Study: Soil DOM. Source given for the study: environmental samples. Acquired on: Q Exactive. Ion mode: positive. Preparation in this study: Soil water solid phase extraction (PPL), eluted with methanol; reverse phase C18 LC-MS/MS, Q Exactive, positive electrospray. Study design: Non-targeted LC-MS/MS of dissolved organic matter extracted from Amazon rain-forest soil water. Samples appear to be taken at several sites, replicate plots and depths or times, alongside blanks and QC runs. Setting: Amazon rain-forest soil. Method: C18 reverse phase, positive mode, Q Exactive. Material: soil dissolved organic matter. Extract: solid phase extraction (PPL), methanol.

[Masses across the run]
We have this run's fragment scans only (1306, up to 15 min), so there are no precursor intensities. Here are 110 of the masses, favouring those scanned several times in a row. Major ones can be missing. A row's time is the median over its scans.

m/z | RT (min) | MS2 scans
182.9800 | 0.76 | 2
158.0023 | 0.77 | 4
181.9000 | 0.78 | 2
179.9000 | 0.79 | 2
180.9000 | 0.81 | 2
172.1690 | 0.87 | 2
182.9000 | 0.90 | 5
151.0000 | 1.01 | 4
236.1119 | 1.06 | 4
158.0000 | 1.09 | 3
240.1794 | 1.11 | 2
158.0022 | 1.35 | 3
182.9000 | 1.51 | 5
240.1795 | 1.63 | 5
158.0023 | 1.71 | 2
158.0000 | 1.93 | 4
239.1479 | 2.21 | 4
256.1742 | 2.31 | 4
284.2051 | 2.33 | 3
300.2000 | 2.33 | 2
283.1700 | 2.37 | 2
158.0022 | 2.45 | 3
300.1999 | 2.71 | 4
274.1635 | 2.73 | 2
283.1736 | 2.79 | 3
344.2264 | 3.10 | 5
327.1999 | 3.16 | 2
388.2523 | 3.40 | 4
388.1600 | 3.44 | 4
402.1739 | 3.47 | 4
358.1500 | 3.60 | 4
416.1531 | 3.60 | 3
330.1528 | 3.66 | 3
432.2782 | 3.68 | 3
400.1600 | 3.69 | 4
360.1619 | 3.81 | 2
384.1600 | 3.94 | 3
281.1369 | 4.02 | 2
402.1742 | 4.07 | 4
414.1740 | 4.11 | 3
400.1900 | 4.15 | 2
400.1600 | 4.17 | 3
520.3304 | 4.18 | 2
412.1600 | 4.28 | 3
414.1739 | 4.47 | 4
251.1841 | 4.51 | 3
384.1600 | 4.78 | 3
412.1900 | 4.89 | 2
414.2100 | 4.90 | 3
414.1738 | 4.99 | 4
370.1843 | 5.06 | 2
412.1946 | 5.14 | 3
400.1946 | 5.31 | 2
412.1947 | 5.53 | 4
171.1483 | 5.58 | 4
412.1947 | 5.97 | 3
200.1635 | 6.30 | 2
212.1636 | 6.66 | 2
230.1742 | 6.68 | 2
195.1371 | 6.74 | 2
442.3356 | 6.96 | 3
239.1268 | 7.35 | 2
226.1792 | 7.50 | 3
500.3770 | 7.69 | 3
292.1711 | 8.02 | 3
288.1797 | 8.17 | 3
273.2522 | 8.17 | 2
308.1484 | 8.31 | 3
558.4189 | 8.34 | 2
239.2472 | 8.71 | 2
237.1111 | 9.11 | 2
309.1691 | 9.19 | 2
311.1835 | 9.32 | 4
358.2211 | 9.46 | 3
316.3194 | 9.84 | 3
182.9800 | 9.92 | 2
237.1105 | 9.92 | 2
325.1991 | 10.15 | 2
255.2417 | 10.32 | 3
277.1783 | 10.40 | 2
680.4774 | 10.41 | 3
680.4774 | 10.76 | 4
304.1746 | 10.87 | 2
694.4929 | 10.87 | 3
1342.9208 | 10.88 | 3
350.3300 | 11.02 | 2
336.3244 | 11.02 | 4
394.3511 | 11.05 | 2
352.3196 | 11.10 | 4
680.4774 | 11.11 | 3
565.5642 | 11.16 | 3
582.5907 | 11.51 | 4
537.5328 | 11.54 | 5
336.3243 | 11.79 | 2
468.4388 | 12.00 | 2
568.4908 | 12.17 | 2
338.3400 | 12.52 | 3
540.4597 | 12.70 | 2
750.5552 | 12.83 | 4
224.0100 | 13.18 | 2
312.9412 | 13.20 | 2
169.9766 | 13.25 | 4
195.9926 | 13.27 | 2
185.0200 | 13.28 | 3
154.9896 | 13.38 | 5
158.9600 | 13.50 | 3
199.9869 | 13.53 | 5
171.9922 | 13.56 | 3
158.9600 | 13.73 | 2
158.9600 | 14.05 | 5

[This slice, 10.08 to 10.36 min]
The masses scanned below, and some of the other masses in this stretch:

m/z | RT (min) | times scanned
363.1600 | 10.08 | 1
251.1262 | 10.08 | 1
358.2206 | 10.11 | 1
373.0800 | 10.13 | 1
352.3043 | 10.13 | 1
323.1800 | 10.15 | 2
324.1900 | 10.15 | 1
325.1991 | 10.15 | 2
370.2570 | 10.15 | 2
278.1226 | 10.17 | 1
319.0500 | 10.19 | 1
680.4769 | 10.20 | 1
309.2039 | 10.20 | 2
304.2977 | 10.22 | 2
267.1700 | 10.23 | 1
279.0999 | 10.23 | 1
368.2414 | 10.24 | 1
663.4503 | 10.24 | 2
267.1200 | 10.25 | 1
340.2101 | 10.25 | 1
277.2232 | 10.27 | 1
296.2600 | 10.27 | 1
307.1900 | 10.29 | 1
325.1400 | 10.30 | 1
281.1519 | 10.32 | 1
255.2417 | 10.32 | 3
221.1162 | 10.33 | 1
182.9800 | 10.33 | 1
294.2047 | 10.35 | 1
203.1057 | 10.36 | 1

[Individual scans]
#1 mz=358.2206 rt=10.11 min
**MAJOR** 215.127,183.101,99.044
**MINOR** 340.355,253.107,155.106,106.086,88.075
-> Tentative formulas, best first: C18H32NO6+, score 0.90. Assuming C18H32NO6+: assigned ions: 215.127 C11H19O4+, 183.101 C10H15O3+, 106.086 C4H12NO2+, 99.044 C5H7O2+, 88.075 C4H10NO+. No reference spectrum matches.

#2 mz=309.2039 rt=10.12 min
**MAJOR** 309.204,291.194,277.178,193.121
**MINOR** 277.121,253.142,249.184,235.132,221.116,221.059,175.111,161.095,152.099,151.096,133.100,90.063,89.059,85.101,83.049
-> Composition C18H29O4+; not identified further.
Fragment ions:
83.049 = C5H7O+
85.101 = C6H13+
133.100 = C10H13+
151.096 = C6H15O4+
161.095 = C11H13O+
175.111 = C12H15O+
193.121 = C12H17O2+
221.116 = C13H17O3+ (C5H12O lost)
235.132 = C14H19O3+ (C4H10O lost)
249.184 = C16H25O2+ (C2H4O2 lost)
253.142 = C14H21O4+ (C4H8 lost)
277.178 = C17H25O3+ (CH4O lost)
291.194 = C18H27O3+ (H2O lost)
309.204 = precursor

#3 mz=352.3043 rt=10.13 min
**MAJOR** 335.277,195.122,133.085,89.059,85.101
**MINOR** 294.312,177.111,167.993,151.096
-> By mass alone: 151.096 C6H15O4+, 133.085 C6H13O3+, 89.059 C4H9O2+, 85.101 C6H13+. Possible markers: 133.085 (polyethylene glycol unit), 89.059 (polyethylene glycol unit). No confident formula. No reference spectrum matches.

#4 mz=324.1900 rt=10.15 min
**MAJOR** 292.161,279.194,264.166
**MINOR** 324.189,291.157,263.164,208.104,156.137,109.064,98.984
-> By mass alone: 156.137 C9H18NO+, 109.064 C7H9O+. No confident formula. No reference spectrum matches.

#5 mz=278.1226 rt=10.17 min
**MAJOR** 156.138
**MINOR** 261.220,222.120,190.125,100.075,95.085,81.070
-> Tentative formulas, best first: C12H24NO2S2+, score 0.61; C11H20NO7+, score 0.37. The first would be C12H23NO2S2 as [M+H]+. Assuming C12H24NO2S2+: fragments: 190.125 C9H20NOS+, 156.138 C9H18NO+, 100.075 C5H10NO+, 95.085 C7H11+, 81.070 C6H9+. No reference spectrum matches.

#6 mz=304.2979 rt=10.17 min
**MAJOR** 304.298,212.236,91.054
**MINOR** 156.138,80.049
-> [M]+ of C21H38N: Benzododecinium, CCCCCCCCCCCC[N+](C)(C)Cc1ccccc1, or an isomer much like it. Class: Benzene and substituted derivatives.
Fragment ions:
80.049 = C5H6N+
91.054 = C7H7+
212.236 = C14H30N+ (C7H8 lost)
304.298 = precursor

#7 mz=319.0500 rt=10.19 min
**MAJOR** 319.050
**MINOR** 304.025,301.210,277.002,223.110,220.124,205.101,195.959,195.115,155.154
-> Likely calcium adduct ion: CaC14H16N2O2Cl+.

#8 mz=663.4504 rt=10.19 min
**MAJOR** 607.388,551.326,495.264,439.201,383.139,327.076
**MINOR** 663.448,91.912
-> [M+H]+ of Tris(2,4-di-tert-butylphenyl)phosphate (C42H63O4P); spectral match. CC(C)(C)c1ccc(OP(=O)(Oc2ccc(C(C)(C)C)cc2C(C)(C)C)Oc2ccc(C(C)(C)C)cc2C(C)(C)C)c(C(C)(C)C)c1 No standard was run, so an isomer is possible.
Fragment ions:
383.139 = C22H24O4P+
439.201 = C26H32O4P+
495.264 = C30H40O4P+
551.326 = C34H48O4P+
607.388 = C38H56O4P+ (C4H8 lost)
663.448 = precursor

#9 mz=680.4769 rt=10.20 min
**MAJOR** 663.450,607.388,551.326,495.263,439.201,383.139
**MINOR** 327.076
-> [M+NH4]+ of C42H63O4P, probably Tris(2,4-di-tert-butylphenyl)phosphate, CC(C)(C)c1ccc(OP(=O)(Oc2ccc(C(C)(C)C)cc2C(C)(C)C)Oc2ccc(C(C)(C)C)cc2C(C)(C)C)c(C(C)(C)C)c1.
Ranked candidates for C42H63O4P [M+NH4]+:
Tris(2,4-di-tert-butylphenyl)phosphate, CC(C)(C)c1ccc(OP(=O)(Oc2ccc(C(C)(C)C)cc2C(C)(C)C)Oc2ccc(C(C)(C)C)cc2C(C)(C)C)c(C(C)(C)C)c1 (74%)
other (26%)
Fragment ions:
327.076 = C18H16O4P+
383.139 = C22H24O4P+
439.201 = C26H32O4P+
495.263 = C30H40O4P+
551.326 = C34H48O4P+
607.388 = C38H56O4P+ (C4H11N lost)
663.450 = C42H64O4P+ (NH3 lost)

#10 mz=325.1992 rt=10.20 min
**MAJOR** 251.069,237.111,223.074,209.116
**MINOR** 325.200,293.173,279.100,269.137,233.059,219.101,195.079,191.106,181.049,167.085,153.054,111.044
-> C18H29O5+; most likely C18H28O5 as [M+H]+. No structure assigned. A better scan would help confirm this.
Fragment ions:
111.044 = C6H7O2+
153.054 = C8H9O3+
167.085 = C13H11+
181.049 = C9H9O4+
191.106 = C12H15O2+
209.116 = C12H17O3+
237.111 = C13H17O4+ (C5H12O lost)
269.137 = C14H21O5+ (C4H8 lost)
293.173 = C17H25O4+ (CH4O lost)
325.200 = precursor

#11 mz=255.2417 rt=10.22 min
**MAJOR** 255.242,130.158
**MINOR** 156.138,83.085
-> C15H31N2O+; most likely C15H30N2O as [M+H]+. No structure assigned.
Ranked candidates for C15H30N2O [M+H]+:
1,1-dibutyl-3-cyclohexylurea, CCCCN(CCCC)C(=O)NC1CCCCC1 (4%)
3-cyclohexyl-1,1-bis(2-methylpropyl)urea, CC(C)CN(CC(C)C)C(=O)NC1CCCCC1 (4%)
1-cyclohexyl-3-octylurea, CCCCCCCCNC(=O)NC1CCCCC1 (3%)
other (89%)
Fragment ions:
130.158 = C8H20N+
156.138 = C9H18NO+ (C6H13N lost)
255.242 = precursor

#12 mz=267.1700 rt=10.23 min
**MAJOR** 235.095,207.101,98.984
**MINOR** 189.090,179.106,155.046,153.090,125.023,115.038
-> [M+H]+ of C12H27O4P; best candidate, uncertain: Tributyl phosphate, CCCCOP(=O)(OCCCC)OCCCC. Much of the strong signal is not assigned to this ion.

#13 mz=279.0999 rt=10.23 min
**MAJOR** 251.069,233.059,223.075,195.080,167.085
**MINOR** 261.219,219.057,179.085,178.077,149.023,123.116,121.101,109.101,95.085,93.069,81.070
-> C18H15O3+; most likely C18H14O3 as [M+H]+. No structure assigned.
Ranked candidates:
2-ethoxy-3-phenylnaphthalene-1,4-dione, CCOC1=C(c2ccccc2)C(=O)c2ccccc2C1=O as [M+H]+ (49%)
2-ethoxy-6-phenylnaphthalene-1,4-dione, CCOC1=CC(=O)c2cc(-c3ccccc3)ccc2C1=O as [M+H]+ (7%)
ethyl 2-[3-(2-hydroxyphenyl)prop-2-enoyl]benzoate, CCOC(=O)c1ccccc1C(=O)C=Cc1ccccc1O as [M+H-H2O]+ (4%)
CCOC1=C(c2ccccc2)C(=O)C(=O)c2ccccc21 as [M+H]+ (in silico) (3%)
other (37%)
Fragment ions:
81.070 = C6H9+
167.085 = C13H11+
179.085 = C14H11+
195.080 = C14H11O+ (C4H4O2 lost)
223.075 = C15H11O2+ (C3H4O lost)
233.059 = C16H9O2+ (C2H6O lost)
251.069 = C16H11O3+ (C2H4 lost)

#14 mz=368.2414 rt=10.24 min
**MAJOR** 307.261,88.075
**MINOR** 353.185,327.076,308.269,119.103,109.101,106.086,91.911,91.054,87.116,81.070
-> Best ion formula, uncertain: C20H34NO5+.
Fragment ions:
81.070 = C6H9+
88.075 = C4H10NO+
91.054 = C7H7+
106.086 = C4H12NO2+

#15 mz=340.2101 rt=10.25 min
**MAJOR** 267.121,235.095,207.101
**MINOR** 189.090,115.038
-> Best ion formula, uncertain: C18H30NO5+.
Fragment ions:
115.038 = C5H7O3+
207.101 = C12H15O3+
267.121 = C14H19O5+ (C4H11N lost)

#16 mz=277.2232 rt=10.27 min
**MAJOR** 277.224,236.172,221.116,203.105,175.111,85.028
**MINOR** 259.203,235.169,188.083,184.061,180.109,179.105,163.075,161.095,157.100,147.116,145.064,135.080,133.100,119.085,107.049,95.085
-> Comes out with scan 11, and the two masses fit one molecule, C15H30N2O, as [M+H]+ there and [M+Na]+ here. The ion is then C15H30N2NaO+.

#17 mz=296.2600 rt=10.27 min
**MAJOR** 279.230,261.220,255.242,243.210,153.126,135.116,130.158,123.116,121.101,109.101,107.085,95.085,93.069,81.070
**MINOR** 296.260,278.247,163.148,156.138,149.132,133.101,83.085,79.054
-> Best ion formula, uncertain: C18H34NO2+.
Fragment ions:
79.054 = C6H7+
81.070 = C6H9+
83.085 = C6H11+
93.069 = C7H9+
95.085 = C7H11+
107.085 = C8H11+
109.101 = C8H13+
121.101 = C9H13+
123.116 = C9H15+
130.158 = C8H20N+
133.101 = C10H13+
135.116 = C10H15+
149.132 = C11H17+
153.126 = C10H17O+
156.138 = C9H18NO+
163.148 = C12H19+
243.210 = C18H27+ (2 H2O + NH3 lost)
261.220 = C18H29O+ (H2O + NH3 lost)
278.247 = C18H32NO+ (H2O lost)
279.230 = C18H31O2+ (NH3 lost)
296.260 = precursor

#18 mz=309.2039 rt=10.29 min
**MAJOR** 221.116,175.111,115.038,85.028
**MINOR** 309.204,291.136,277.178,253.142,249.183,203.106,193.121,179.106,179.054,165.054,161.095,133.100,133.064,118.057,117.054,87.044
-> C18H29O4+; most likely C18H28O4 as [M+H]+. No structure assigned.
Fragment ions:
85.028 = C4H5O2+
87.044 = C4H7O2+
115.038 = C5H7O3+
117.054 = C5H9O3+
133.064 = C9H9O+
133.100 = C10H13+
161.095 = C11H13O+
165.054 = C9H9O3+
175.111 = C12H15O+
193.121 = C12H17O2+
221.116 = C13H17O3+ (C5H12O lost)
253.142 = C14H21O4+ (C4H8 lost)
309.204 = precursor

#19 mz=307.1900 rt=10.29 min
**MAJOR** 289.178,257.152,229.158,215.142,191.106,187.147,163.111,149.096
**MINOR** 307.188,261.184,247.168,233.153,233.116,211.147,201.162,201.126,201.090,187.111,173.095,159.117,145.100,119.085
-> Composition C18H27O4+; not identified further.
Fragment ions:
119.085 = C9H11+
145.100 = C11H13+
149.096 = C10H13O+
159.117 = C12H15+
163.111 = C11H15O+
173.095 = C12H13O+
187.111 = C13H15O+
187.147 = C14H19+
191.106 = C12H15O2+
201.126 = C14H17O+
201.162 = C15H21+
211.147 = C16H19+
215.142 = C15H19O+ (C3H8O3 lost)
229.158 = C16H21O+ (C2H6O3 lost)
233.116 = C14H17O3+ (C4H10O lost)
233.153 = C15H21O2+ (C3H6O2 lost)
247.168 = C16H23O2+ (C2H4O2 lost)
257.152 = C17H21O2+
261.184 = C17H25O2+ (CH2O2 lost)
289.178 = C18H25O3+ (H2O lost)
307.188 = precursor

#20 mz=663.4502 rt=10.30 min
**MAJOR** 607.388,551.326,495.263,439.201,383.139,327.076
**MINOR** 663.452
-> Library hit: Tris(2,4-di-tert-butylphenyl)phosphate; C42H63O4P; [M+H]+; CC(C)(C)c1ccc(OP(=O)(Oc2ccc(C(C)(C)C)cc2C(C)(C)C)Oc2ccc(C(C)(C)C)cc2C(C)(C)C)c(C(C)(C)C)c1. Stereochemistry is not determined.
Fragment ions:
383.139 = C22H24O4P+
439.201 = C26H32O4P+
495.263 = C30H40O4P+
551.326 = C34H48O4P+
607.388 = C38H56O4P+ (C4H8 lost)
663.452 = precursor

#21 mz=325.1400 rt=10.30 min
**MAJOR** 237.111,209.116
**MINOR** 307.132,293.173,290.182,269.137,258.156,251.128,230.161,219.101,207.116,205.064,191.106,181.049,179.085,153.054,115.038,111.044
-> Likely calcium adduct ion: CaC14H25N2O4+.

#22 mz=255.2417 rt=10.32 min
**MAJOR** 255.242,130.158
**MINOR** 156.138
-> C15H31N2O+; most likely C15H30N2O as [M+H]+. No structure assigned. Class: Organic carbonic acids and derivatives.
Ranked candidates for C15H30N2O [M+H]+:
1,1-dibutyl-3-cyclohexylurea, CCCCN(CCCC)C(=O)NC1CCCCC1 (25%)
3-cyclohexyl-1,1-bis(2-methylpropyl)urea, CC(C)CN(CC(C)C)C(=O)NC1CCCCC1 (17%)
other (58%)
Fragment ions:
130.158 = C8H20N+
156.138 = C9H18NO+ (C6H13N lost)
255.242 = precursor

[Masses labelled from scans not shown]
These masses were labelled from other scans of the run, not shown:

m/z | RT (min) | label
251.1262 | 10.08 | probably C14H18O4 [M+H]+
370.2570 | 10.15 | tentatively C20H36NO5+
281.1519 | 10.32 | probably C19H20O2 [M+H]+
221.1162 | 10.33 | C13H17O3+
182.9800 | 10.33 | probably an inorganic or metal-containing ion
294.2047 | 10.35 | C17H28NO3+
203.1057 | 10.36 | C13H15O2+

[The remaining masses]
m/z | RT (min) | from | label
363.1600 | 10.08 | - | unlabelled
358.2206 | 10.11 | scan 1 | unlabelled
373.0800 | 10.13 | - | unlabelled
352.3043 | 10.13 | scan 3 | unlabelled
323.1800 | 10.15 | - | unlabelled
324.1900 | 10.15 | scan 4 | unlabelled
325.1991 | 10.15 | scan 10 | probably C18H28O5 [M+H]+
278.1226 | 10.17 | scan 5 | unlabelled
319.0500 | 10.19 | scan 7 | probably a calcium adduct ion
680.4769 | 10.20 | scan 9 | likely Tris(2,4-di-tert-butylphenyl)phosphate, C42H63O4P [M+NH4]+, usually a lab contaminant
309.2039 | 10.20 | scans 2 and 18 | probably C18H28O4 [M+H]+
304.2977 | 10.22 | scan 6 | Benzododecinium or an isomer, C21H38N [M]+, usually a lab contaminant
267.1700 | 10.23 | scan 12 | tentatively Tributyl phosphate, C12H27O4P [M+H]+ (the spectrum may be mixed), usually a lab contaminant
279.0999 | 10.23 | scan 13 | probably C18H14O3 [M+H]+
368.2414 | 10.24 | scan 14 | tentatively C20H34NO5+
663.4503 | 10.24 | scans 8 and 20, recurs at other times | putatively Tris(2,4-di-tert-butylphenyl)phosphate, C42H63O4P [M+H]+, usually a lab contaminant (perhaps background, or a peak's tail)
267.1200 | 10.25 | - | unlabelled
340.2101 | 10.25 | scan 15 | tentatively C18H30NO5+
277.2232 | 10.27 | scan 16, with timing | probably [M+Na]+ of the molecule that gives 255.2417 (C15H30N2O)
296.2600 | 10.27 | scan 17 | tentatively C18H34NO2+
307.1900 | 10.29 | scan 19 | C18H27O4+
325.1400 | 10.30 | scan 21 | probably a calcium adduct ion
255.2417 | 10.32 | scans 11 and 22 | probably C15H30N2O [M+H]+

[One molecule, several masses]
- At 10.32 min, 2 masses probably come from one molecule, C15H30N2O: 255.2417 [M+H]+ and 277.2232 [M+Na]+.